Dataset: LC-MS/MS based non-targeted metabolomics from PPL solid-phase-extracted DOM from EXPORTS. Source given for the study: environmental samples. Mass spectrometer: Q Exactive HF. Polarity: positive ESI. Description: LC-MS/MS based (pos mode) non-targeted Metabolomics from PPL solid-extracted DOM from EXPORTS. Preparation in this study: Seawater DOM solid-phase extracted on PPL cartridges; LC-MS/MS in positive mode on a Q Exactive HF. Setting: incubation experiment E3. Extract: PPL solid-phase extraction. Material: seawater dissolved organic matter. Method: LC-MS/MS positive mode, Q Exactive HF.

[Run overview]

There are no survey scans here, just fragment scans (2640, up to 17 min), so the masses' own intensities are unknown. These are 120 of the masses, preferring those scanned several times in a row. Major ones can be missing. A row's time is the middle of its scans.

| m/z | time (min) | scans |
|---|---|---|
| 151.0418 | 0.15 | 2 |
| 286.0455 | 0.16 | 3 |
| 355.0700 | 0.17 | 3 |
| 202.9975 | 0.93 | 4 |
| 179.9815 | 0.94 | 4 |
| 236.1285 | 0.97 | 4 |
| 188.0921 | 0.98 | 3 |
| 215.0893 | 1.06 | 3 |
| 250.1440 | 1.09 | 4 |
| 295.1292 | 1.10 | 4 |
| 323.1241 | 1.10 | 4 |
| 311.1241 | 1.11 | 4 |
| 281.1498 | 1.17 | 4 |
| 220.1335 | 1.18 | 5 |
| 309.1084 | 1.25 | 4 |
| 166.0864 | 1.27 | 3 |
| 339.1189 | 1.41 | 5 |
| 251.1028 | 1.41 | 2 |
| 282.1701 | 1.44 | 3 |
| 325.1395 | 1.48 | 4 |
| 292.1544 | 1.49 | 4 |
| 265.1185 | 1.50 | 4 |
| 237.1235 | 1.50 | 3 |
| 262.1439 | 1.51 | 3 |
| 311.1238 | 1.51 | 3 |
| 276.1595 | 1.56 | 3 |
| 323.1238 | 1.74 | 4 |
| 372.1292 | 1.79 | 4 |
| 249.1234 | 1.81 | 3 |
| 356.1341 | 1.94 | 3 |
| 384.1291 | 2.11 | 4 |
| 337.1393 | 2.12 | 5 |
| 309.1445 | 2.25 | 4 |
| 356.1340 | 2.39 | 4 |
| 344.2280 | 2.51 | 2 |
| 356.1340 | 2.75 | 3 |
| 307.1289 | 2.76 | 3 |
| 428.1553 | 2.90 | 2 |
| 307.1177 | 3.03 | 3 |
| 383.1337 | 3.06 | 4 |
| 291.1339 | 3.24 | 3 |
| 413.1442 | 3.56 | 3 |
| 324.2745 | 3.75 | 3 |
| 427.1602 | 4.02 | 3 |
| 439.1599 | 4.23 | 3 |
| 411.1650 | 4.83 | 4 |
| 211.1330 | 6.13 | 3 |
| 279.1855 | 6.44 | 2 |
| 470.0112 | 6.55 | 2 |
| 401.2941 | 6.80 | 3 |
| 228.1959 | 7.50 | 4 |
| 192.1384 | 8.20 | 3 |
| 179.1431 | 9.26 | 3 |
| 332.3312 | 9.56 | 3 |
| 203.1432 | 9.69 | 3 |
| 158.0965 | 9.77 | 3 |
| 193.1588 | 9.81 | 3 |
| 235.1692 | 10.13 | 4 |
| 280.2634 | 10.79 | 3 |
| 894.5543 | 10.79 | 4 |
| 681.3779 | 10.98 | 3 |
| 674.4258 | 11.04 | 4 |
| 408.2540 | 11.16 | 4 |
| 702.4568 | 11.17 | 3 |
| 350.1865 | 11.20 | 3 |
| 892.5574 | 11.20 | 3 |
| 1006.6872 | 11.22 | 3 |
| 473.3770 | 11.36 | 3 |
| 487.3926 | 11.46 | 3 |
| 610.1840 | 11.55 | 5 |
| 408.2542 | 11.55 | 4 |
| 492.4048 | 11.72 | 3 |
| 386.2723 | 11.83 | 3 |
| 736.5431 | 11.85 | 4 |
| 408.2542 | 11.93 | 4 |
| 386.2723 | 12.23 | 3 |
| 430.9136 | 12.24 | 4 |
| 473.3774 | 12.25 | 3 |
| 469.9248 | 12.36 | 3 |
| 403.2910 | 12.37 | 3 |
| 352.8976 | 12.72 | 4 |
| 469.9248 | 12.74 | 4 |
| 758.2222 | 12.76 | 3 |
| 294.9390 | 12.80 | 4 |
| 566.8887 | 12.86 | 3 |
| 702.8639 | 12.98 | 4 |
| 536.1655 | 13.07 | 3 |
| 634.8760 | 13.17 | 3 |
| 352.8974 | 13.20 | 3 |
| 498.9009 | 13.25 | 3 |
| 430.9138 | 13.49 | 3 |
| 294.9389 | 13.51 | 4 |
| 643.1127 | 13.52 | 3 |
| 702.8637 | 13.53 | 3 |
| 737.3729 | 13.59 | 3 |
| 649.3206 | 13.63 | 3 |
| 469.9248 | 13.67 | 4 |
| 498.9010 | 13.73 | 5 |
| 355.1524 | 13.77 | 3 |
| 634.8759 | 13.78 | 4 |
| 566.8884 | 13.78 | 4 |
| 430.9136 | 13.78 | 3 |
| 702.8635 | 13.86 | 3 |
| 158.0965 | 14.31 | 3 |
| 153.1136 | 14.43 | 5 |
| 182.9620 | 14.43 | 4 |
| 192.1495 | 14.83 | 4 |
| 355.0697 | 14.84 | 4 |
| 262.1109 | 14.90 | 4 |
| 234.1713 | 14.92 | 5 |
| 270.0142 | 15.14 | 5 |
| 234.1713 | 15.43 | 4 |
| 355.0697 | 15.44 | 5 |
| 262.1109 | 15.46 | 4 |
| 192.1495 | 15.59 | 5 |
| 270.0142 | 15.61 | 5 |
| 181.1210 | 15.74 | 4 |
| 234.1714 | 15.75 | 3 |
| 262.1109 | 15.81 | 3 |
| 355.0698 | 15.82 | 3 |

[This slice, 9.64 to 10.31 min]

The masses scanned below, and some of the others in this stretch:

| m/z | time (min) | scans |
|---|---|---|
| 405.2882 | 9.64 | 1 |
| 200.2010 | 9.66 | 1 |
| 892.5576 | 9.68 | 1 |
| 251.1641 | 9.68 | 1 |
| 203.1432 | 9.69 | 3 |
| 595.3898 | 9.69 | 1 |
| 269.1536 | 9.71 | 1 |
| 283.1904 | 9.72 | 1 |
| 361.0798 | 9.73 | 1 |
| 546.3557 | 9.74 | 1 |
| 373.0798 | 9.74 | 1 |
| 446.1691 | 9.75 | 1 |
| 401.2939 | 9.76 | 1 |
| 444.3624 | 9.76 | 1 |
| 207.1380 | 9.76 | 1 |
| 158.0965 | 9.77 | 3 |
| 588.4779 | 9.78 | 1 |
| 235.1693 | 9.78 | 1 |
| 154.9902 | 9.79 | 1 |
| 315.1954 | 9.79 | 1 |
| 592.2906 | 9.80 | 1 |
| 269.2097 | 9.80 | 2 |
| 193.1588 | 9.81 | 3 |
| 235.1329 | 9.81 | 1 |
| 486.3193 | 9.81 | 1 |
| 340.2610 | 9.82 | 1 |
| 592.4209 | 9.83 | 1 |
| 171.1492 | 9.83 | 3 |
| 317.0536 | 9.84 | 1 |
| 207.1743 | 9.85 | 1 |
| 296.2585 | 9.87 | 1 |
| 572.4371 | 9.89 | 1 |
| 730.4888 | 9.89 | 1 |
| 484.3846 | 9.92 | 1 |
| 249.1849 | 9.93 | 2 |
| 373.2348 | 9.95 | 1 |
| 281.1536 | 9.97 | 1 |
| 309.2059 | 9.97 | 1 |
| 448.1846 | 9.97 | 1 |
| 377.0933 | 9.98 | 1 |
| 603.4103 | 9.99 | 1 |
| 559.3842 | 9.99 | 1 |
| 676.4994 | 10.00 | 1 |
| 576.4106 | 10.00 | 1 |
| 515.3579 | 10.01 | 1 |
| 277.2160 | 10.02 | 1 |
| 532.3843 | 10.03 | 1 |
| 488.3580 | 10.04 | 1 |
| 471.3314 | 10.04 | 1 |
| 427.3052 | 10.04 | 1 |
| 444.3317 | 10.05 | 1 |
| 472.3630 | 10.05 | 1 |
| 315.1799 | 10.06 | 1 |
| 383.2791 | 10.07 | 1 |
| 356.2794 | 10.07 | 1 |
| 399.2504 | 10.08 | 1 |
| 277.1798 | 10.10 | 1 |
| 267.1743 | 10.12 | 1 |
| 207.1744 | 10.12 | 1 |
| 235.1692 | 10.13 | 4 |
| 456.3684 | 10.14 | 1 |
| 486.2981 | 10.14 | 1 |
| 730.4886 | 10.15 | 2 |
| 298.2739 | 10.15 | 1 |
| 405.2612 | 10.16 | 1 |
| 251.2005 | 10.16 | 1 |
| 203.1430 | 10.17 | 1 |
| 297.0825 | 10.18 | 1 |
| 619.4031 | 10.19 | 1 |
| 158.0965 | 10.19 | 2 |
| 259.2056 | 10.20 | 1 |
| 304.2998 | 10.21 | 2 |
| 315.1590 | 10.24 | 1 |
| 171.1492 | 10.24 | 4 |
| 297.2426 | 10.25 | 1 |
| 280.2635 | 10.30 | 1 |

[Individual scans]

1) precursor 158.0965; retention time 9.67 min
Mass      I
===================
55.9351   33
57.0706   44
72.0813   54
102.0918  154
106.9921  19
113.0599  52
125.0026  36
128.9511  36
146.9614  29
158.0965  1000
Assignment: Formula: undetermined. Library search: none.

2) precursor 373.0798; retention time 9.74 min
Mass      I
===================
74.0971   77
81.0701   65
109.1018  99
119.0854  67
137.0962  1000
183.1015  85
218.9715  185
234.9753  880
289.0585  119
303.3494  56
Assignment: Tentative composition C20H22BrO2+. This ion alone may not settle the call. Estimated probability 0.63.
Fragment ions:
  81.0701 = C6H9+
  109.1018 = C8H13+
  119.0854 = C9H11+
  137.0962 = C9H13O+
  234.9753 = C11H8BrO+
  289.0585 = C16H18Br+ (C4H4O2 lost)

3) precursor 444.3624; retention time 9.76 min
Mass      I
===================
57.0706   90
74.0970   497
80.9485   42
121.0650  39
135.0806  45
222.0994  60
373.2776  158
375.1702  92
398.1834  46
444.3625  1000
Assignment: Fragments with one fitting formula: 135.0806 C9H11O+, 121.0650 C8H9O+, 74.0970 C4H12N+. Tentative formulas, best first: C32H46N+ 0.21. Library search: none.

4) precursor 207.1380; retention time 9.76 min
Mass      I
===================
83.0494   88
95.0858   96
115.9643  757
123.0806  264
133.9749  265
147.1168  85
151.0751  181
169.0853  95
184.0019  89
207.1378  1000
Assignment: Composition C13H19O2+; not identified further.

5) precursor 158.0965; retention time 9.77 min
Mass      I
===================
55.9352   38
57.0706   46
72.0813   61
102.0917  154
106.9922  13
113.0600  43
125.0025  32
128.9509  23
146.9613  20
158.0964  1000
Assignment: Formula: undetermined. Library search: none.

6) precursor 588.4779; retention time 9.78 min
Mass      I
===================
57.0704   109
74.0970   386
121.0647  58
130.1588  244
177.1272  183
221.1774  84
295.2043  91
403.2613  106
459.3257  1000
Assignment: Fragments with one fitting formula: 130.1588 C8H20N+, 121.0647 C8H9O+, 74.0970 C4H12N+, 57.0704 C4H9+. Formula: undetermined. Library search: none.

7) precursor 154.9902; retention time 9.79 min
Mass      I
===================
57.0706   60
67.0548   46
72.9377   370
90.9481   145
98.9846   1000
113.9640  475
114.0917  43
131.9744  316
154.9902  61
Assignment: Reads as inorganic or metal-containing ion. Estimated probability 0.80.

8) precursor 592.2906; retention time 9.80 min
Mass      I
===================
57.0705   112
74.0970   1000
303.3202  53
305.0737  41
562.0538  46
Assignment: Tentative formulas, best first: C34H42NO8+ 0.58. Top candidate: [M+H]+ of C34H41NO8. Under C34H42NO8+: assigned ions: 74.0970 C4H12N+, 57.0705 C4H9+. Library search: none.

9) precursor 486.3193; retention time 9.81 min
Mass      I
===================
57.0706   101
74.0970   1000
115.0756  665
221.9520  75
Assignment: Fragments with one fitting formula: 115.0756 C6H11O2+, 74.0970 C4H12N+. Tentative formulas, best first: C22H49NO8P+ 0.34. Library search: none.

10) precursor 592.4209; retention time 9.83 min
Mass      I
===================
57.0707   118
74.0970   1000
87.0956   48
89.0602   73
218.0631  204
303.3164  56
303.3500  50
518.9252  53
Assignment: Tentative composition C34H58NO7+. Estimated probability 0.73.
Fragment ions:
  57.0707 = C4H9+
  74.0970 = C4H12N+

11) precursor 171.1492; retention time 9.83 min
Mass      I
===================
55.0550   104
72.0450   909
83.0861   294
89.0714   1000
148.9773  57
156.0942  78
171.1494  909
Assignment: Likely formula C9H18N2O ([M+H]+, ion C9H19N2O+). Estimated probability 0.89.
Fragment ions:
  55.0550 = C4H7+
  72.0450 = C3H6NO+ (C6H13N lost)
  83.0861 = C6H11+ (C3H8N2O lost)
  89.0714 = C3H9N2O+ (C6H10 lost)
  171.1494 = precursor
Chance of each structure for C9H18N2O [M+H]+:
  3-Cyclohexyl-1,1-dimethylurea, CN(C)C(=O)NC1CCCCC1 (14%)
  not listed (86%)

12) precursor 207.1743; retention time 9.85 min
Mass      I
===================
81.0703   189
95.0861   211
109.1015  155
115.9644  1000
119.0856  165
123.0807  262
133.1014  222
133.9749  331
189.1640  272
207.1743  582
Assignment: Composition C14H23O+; not identified further. Estimated probability 1.00.
Fragment ions:
  81.0703 = C6H9+
  95.0861 = C7H11+
  109.1015 = C8H13+ (C6H10O lost)
  119.0856 = C9H11+ (C5H12O lost)
  123.0807 = C8H11O+ (C6H12 lost)
  133.1014 = C10H13+ (C4H10O lost)
  189.1640 = C14H21+ (H2O lost)
  207.1743 = precursor
Chance of each structure for C14H22O [M+H]+:
  tetradeca-3,5,7-trien-2-one, CCCCCCC=CC=CC=CC(C)=O (13%)
  not listed (87%)

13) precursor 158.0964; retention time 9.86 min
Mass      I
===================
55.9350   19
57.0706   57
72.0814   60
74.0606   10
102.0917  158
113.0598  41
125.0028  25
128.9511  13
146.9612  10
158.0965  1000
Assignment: Tentative composition C11H12N+. May be an in-source fragment.

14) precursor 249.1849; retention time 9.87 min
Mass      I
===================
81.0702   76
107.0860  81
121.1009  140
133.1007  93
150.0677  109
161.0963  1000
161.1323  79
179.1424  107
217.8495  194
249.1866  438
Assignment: Likely formula C16H24O2 ([M+H]+, ion C16H25O2+). Estimated probability 0.79.
Fragment ions:
  81.0702 = C6H9+
  107.0860 = C8H11+
  121.1009 = C9H13+
  133.1007 = C10H13+
  150.0677 = C9H10O2+•
  161.0963 = C11H13O+ (C5H12O lost)
  161.1323 = C12H17+ (C4H8O2 lost)
  249.1866 = precursor

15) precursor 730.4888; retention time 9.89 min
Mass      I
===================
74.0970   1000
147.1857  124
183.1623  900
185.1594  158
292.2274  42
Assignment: Tentative formulas, best first: C42H68NO9+ 0.58. Top candidate: [M+H]+ of C42H67NO9. Under C42H68NO9+: fragments: 292.2274 C18H30NO2+, 74.0970 C4H12N+. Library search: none.

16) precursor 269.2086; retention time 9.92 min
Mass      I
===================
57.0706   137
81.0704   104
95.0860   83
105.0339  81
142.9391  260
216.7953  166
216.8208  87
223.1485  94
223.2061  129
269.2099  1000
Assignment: Composition C14H30NaO3+; not identified further. This ion alone may not settle the call.

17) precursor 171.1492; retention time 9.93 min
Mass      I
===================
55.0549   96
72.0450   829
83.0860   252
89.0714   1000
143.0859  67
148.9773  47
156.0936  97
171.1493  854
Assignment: Likely formula C9H18N2O ([M+H]+, ion C9H19N2O+). Estimated probability 0.89.
Fragment ions:
  55.0549 = C4H7+
  72.0450 = C3H6NO+ (C6H13N lost)
  83.0860 = C6H11+ (C3H8N2O lost)
  89.0714 = C3H9N2O+ (C6H10 lost)
  171.1493 = precursor
Chance of each structure for C9H18N2O [M+H]+:
  3-Cyclohexyl-1,1-dimethylurea, CN(C)C(=O)NC1CCCCC1 (14%)
  not listed (86%)

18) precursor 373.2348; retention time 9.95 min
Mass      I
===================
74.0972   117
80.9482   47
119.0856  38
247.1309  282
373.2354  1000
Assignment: Tentative composition C21H34NaO4+. Estimated probability 0.71.
Fragment ions:
  119.0856 = C9H11+
  247.1309 = C13H20NaO3+
  373.2354 = precursor

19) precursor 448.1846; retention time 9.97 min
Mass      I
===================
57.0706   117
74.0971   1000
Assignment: Fragments with one fitting formula: 74.0971 C4H12N+. Tentative formulas, best first: C16H34NO11S+ 0.39. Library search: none.

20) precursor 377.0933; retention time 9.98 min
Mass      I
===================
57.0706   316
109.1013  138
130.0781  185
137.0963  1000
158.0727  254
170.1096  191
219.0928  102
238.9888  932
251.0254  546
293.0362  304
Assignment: Fragments with one fitting formula: 137.0963 C9H13O+, 109.1013 C8H13+. Formula: undetermined. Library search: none.

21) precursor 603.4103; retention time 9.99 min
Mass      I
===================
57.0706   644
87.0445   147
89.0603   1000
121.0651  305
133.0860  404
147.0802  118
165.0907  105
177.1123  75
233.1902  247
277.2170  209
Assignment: Tentatively Igepal CA, CC(C)(C)CC(C)(C)c1ccc(OCCOCCOCCOCCOCCOCCOCCOCCOCCO)cc1 (C32H58O10, [M+H]+). Estimated probability 0.58. Class: Benzene and substituted derivatives.
Fragment ions:
  57.0706 = C4H9+
  87.0445 = C4H7O2+
  89.0603 = C4H9O2+
  121.0651 = C8H9O+
  133.0860 = C6H13O3+
  147.0802 = C10H11O+
  165.0907 = C10H13O2+
  177.1123 = C8H17O4+
  233.1902 = C16H25O+
  277.2170 = C18H29O2+
Chance of each structure for C32H58O10 [M+H]+:
  Igepal CA, CC(C)(C)CC(C)(C)c1ccc(OCCOCCOCCOCCOCCOCCOCCOCCOCCO)cc1 (58%)
  not listed (42%)

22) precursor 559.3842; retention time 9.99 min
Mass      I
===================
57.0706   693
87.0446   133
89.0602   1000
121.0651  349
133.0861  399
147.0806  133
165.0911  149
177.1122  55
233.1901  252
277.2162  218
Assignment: [M+H]+ of C30H54O9, probably Anapoe-X-114, CC(C)(C)CC(C)(C)c1ccc(OCCOCCOCCOCCOCCOCCOCCOCCO)cc1. Estimated probability 0.70. Class: Benzene and substituted derivatives.
Fragment ions:
  57.0706 = C4H9+
  87.0446 = C4H7O2+
  89.0602 = C4H9O2+
  121.0651 = C8H9O+
  133.0861 = C6H13O3+
  147.0806 = C10H11O+
  165.0911 = C10H13O2+
  177.1122 = C8H17O4+
  233.1901 = C16H25O+
  277.2162 = C18H29O2+
Chance of each structure for C30H54O9 [M+H]+:
  Anapoe-X-114, CC(C)(C)CC(C)(C)c1ccc(OCCOCCOCCOCCOCCOCCOCCOCCO)cc1 (70%)
  not listed (30%)

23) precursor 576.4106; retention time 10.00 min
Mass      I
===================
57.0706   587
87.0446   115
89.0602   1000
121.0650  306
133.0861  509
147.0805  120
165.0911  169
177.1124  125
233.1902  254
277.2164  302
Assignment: Appears at about the same time as scan 22, and the two masses fit one molecule, C30H54O9, as [M+H]+ there and [M+NH4]+ here. Tentatively Anapoe-X-114, CC(C)(C)CC(C)(C)c1ccc(OCCOCCOCCOCCOCCOCCOCCOCCO)cc1 (C30H54O9, [M+NH4]+). Estimated probability 0.54.
Fragment ions:
  57.0706 = C4H9+
  87.0446 = C4H7O2+
  89.0602 = C4H9O2+
  121.0650 = C8H9O+
  133.0861 = C6H13O3+
  147.0805 = C10H11O+
  165.0911 = C10H13O2+
  177.1124 = C8H17O4+
  233.1902 = C16H25O+
  277.2164 = C18H29O2+
Chance of each structure for C30H54O9 [M+NH4]+:
  Anapoe-X-114, CC(C)(C)CC(C)(C)c1ccc(OCCOCCOCCOCCOCCOCCOCCOCCO)cc1 (54%)
  CCCCCCCCc1ccc(OCCOCCOCCOCCOCCOCCOCCOCCO)cc1 (11%)
  not listed (35%)

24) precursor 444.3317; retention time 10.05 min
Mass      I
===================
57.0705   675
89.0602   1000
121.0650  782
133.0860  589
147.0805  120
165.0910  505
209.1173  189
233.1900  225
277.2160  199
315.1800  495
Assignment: [M+NH4]+ of C24H42O6, probably CC(C)(C)CC(C)(C)c1ccc(OCCOCCOCCOCCOCCO)cc1. Estimated probability 0.77.
Fragment ions:
  57.0705 = C4H9+
  121.0650 = C8H9O+
  147.0805 = C10H11O+
  165.0910 = C10H13O2+
  209.1173 = C12H17O3+
  233.1900 = C16H25O+
  315.1800 = C16H27O6+
Chance of each structure for C24H42O6 [M+NH4]+:
  CC(C)(C)CC(C)(C)c1ccc(OCCOCCOCCOCCOCCO)cc1 (77%)
  not listed (23%)

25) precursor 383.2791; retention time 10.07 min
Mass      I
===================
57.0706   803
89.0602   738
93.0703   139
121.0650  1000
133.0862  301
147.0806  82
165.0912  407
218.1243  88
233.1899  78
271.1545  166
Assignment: [M+H]+ of C22H38O5, probably Triton X-45(n=4), CC(C)(C)CC(C)(C)c1ccc(OCCOCCOCCOCCO)cc1. Estimated probability 0.77. Class: Benzene and substituted derivatives.
Fragment ions:
  57.0706 = C4H9+
  93.0703 = C7H9+
  121.0650 = C8H9O+
  147.0806 = C10H11O+
  165.0912 = C10H13O2+
  233.1899 = C16H25O+
  271.1545 = C14H23O5+
Chance of each structure for C22H38O5 [M+H]+:
  Triton X-45(n=4), CC(C)(C)CC(C)(C)c1ccc(OCCOCCOCCOCCO)cc1 (77%)
  not listed (23%)

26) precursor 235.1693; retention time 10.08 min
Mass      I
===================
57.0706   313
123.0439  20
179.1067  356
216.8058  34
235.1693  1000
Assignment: [M+H]+ of C15H22O2, probably 3,5-Ditert-butyl-4-hydroxybenzaldehyde, CC(C)(C)c1cc(C=O)cc(C(C)(C)C)c1O. Estimated probability 0.87.
Fragment ions:
  57.0706 = C4H9+
  123.0439 = C7H7O2+
  179.1067 = C11H15O2+ (C4H8 lost)
  235.1693 = precursor
Chance of each structure for C15H22O2 [M+H]+:
  3,5-Ditert-butyl-4-hydroxybenzaldehyde, CC(C)(C)c1cc(C=O)cc(C(C)(C)C)c1O (87%)
  3,5-Di-tert-butylsalicylaldehyde, CC(C)(C)c1cc(C=O)c(O)c(C(C)(C)C)c1 (6%)
  not listed (7%)

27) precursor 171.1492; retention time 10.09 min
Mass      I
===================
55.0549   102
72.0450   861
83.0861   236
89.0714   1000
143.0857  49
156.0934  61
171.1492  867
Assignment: Likely formula C9H18N2O ([M+H]+, ion C9H19N2O+). Estimated probability 0.90.
Fragment ions:
  55.0549 = C4H7+
  72.0450 = C3H6NO+ (C6H13N lost)
  83.0861 = C6H11+ (C3H8N2O lost)
  89.0714 = C3H9N2O+ (C6H10 lost)
  171.1492 = precursor
Chance of each structure for C9H18N2O [M+H]+:
  3-Cyclohexyl-1,1-dimethylurea, CN(C)C(=O)NC1CCCCC1 (14%)
  not listed (86%)

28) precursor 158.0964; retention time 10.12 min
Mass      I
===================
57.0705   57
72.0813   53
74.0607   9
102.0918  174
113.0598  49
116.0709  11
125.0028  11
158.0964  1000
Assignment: Fragments with one fitting formula: 57.0705 C4H9+. Formula: undetermined. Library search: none.

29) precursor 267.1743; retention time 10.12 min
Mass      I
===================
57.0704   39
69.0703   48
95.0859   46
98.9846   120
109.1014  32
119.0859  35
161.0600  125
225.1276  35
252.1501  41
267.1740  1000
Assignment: Tentative composition C19H23O+. This ion alone may not settle the call.

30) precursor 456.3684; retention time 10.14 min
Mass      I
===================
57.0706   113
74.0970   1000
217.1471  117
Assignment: Tentative composition C26H50NO5+. Estimated probability 0.58.
Fragment ions:
  57.0706 = C4H9+
  74.0970 = C4H12N+
  217.1471 = C14H19NO+•

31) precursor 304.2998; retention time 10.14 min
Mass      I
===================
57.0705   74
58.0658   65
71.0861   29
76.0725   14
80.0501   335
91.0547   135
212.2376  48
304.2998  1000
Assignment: Likely Benzododecinium, CCCCCCCCCCCC[N+](C)(C)Cc1ccccc1 or a close isomer (C21H38N, [M]+). Estimated probability 0.70.
Fragment ions:
  57.0705 = C4H9+
  58.0658 = C3H8N+
  71.0861 = C5H11+
  80.0501 = C5H6N+
  91.0547 = C7H7+
  212.2376 = C14H30N+ (C7H8 lost)
  304.2998 = precursor

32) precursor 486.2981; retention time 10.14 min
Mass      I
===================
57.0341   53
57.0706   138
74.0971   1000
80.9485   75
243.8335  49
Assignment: Fragments with one fitting formula: 74.0971 C4H12N+, 57.0341 C3H5O+. Tentative formulas, best first: C25H45NO6P+ 0.20. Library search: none.

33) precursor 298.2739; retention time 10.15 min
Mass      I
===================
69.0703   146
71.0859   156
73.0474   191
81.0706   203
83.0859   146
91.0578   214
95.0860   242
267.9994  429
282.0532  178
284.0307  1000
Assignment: Composition C18H36NO2+; not identified further. A better scan would help confirm this. Much of the strong signal is not assigned to this ion.

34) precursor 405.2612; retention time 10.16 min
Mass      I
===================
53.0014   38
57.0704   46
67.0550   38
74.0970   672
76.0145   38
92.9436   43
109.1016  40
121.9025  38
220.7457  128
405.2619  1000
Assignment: Composition C22H38NaO5+; not identified further. This ion alone may not settle the call.

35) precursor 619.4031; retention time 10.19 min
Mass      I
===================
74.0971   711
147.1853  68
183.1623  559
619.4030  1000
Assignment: Composition C30H60NaO11+; not identified further. This ion alone may not settle the call. Much of the strong signal is not assigned to this ion.

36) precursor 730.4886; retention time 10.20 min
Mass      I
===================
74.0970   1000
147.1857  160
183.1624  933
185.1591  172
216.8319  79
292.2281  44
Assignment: Fragments with one fitting formula: 74.0970 C4H12N+. Tentative formulas, best first: C42H68NO9+ 0.48. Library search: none.

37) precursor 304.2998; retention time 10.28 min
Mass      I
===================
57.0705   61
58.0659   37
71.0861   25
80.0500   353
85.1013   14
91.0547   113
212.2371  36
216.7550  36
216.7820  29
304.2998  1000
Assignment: Tentatively Benzododecinium, CCCCCCCCCCCC[N+](C)(C)Cc1ccccc1 or a related isomer (C21H38N, [M]+). Estimated probability 0.69.
Fragment ions:
  57.0705 = C4H9+
  58.0659 = C3H8N+
  71.0861 = C5H11+
  80.0500 = C5H6N+
  85.1013 = C6H13+
  91.0547 = C7H7+
  212.2371 = C14H30N+ (C7H8 lost)
  304.2998 = precursor

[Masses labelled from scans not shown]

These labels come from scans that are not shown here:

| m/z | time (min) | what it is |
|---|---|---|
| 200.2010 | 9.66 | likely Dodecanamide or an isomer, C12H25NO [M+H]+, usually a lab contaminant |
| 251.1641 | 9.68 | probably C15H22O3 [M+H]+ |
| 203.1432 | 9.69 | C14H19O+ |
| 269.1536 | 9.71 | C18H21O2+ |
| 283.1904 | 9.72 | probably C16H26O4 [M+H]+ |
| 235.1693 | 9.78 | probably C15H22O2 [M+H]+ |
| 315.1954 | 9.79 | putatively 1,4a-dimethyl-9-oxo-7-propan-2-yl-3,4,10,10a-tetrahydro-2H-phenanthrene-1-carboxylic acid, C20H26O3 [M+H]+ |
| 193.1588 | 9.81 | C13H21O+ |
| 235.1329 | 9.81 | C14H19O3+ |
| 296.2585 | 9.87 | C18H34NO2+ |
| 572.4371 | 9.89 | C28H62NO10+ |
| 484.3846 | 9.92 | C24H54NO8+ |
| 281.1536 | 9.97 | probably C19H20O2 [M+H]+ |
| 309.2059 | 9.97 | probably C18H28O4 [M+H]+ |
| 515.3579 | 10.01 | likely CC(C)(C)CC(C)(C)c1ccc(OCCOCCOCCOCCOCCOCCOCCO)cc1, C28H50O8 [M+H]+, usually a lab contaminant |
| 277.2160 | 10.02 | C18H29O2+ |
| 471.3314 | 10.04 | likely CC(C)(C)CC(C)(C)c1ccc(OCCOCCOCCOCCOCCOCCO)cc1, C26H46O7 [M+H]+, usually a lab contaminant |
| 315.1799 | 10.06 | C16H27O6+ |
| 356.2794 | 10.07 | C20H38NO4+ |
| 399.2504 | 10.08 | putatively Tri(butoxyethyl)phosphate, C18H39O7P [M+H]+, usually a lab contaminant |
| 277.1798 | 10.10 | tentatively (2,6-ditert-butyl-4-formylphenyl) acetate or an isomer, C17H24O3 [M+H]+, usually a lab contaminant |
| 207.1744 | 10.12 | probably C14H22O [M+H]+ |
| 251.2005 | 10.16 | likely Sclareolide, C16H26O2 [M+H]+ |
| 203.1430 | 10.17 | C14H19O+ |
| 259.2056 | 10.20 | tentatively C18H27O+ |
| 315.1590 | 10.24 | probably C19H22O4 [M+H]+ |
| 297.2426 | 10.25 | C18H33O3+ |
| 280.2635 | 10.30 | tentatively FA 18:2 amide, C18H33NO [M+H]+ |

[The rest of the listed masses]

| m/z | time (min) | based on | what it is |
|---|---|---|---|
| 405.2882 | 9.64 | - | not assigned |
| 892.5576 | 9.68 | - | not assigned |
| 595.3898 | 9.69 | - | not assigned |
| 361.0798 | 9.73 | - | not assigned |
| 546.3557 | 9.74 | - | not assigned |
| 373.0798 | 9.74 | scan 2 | tentatively C20H22BrO2+ |
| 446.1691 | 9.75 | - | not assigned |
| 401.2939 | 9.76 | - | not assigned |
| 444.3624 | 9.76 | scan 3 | not assigned |
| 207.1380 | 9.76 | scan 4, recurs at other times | probably C13H19O2+ (perhaps background, or a peak's tail) |
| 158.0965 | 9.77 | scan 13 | tentatively C11H12N+ |
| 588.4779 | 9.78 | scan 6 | not assigned |
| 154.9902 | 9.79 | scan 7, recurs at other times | probably an inorganic or metal-containing ion (perhaps background, or a peak's tail) |
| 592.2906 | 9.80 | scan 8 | not assigned |
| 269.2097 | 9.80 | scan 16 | probably C14H30NaO3+ |
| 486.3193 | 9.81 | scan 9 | not assigned |
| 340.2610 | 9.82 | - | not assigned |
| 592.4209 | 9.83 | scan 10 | tentatively C34H58NO7+ |
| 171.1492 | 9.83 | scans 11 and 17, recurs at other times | probably C9H18N2O [M+H]+ (perhaps background, or a peak's tail) |
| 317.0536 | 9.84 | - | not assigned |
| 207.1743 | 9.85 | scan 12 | C14H23O+ |
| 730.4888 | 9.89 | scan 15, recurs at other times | not assigned (perhaps background, or a peak's tail) |
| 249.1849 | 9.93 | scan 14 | probably C16H24O2 [M+H]+ |
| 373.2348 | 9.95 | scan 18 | tentatively C21H34NaO4+ |
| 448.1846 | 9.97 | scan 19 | not assigned |
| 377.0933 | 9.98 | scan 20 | not assigned |
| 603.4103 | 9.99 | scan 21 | tentatively Igepal CA, C32H58O10 [M+H]+, usually a lab contaminant |
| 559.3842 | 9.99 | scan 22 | likely Anapoe-X-114, C30H54O9 [M+H]+, usually a lab contaminant |
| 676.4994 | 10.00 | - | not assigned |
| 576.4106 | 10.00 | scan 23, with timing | probably [M+NH4]+ of the molecule that gives 559.3842 (likely Anapoe-X-114), usually a lab contaminant |
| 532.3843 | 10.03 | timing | probably [M+NH4]+ of the molecule that gives 515.3579 (C28H50O8), usually a lab contaminant |
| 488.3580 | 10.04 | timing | probably [M+NH4]+ of the molecule that gives 471.3314 (C26H46O7), usually a lab contaminant |
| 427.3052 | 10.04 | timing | probably [M+H]+ of the molecule that gives 444.3317 (likely CC(C)(C)CC(C)(C)c1ccc(OCCOCCOCCOCCOCCO)cc1), usually a lab contaminant |
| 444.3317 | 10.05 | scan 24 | likely CC(C)(C)CC(C)(C)c1ccc(OCCOCCOCCOCCOCCO)cc1, C24H42O6 [M+NH4]+, usually a lab contaminant |
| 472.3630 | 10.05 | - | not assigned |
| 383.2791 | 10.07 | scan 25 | likely Triton X-45(n=4), C22H38O5 [M+H]+, usually a lab contaminant |
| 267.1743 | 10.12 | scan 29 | tentatively C19H23O+ |
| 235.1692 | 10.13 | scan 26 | likely 3,5-Ditert-butyl-4-hydroxybenzaldehyde, C15H22O2 [M+H]+, usually a lab contaminant |
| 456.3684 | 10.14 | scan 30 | tentatively C26H50NO5+ |
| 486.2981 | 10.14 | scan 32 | not assigned |
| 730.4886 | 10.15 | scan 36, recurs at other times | not assigned (perhaps background, or a peak's tail) |
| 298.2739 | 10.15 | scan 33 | probably C18H36NO2+ (the spectrum may be mixed) |
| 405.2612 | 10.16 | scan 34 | probably C22H38NaO5+ |
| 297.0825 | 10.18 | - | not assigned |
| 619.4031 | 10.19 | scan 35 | probably C30H60NaO11+ (the spectrum may be mixed) |
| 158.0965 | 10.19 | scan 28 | not assigned |
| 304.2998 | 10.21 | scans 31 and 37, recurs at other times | likely Benzododecinium or an isomer, C21H38N [M]+, usually a lab contaminant (perhaps background, or a peak's tail) |
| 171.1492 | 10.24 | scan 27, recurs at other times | probably C9H18N2O [M+H]+ (perhaps background, or a peak's tail) |

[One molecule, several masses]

- At 9.99 min, 2 masses probably come from one molecule, likely Anapoe-X-114 (C30H54O9), usually a lab contaminant: 559.3842 [M+H]+ and 576.4106 [M+NH4]+.
- At 10.01 min, 2 masses probably come from one molecule, likely CC(C)(C)CC(C)(C)c1ccc(OCCOCCOCCOCCOCCOCCOCCO)cc1 (C28H50O8), usually a lab contaminant: 515.3579 [M+H]+ and 532.3843 [M+NH4]+.
- At 10.04 min, 2 masses probably come from one molecule, likely CC(C)(C)CC(C)(C)c1ccc(OCCOCCOCCOCCOCCOCCO)cc1 (C26H46O7), usually a lab contaminant: 471.3314 [M+H]+ and 488.3580 [M+NH4]+.
- At 10.05 min, 2 masses probably come from one molecule, likely CC(C)(C)CC(C)(C)c1ccc(OCCOCCOCCOCCOCCO)cc1 (C24H42O6), usually a lab contaminant: 444.3317 [M+NH4]+ and 427.3052 [M+H]+.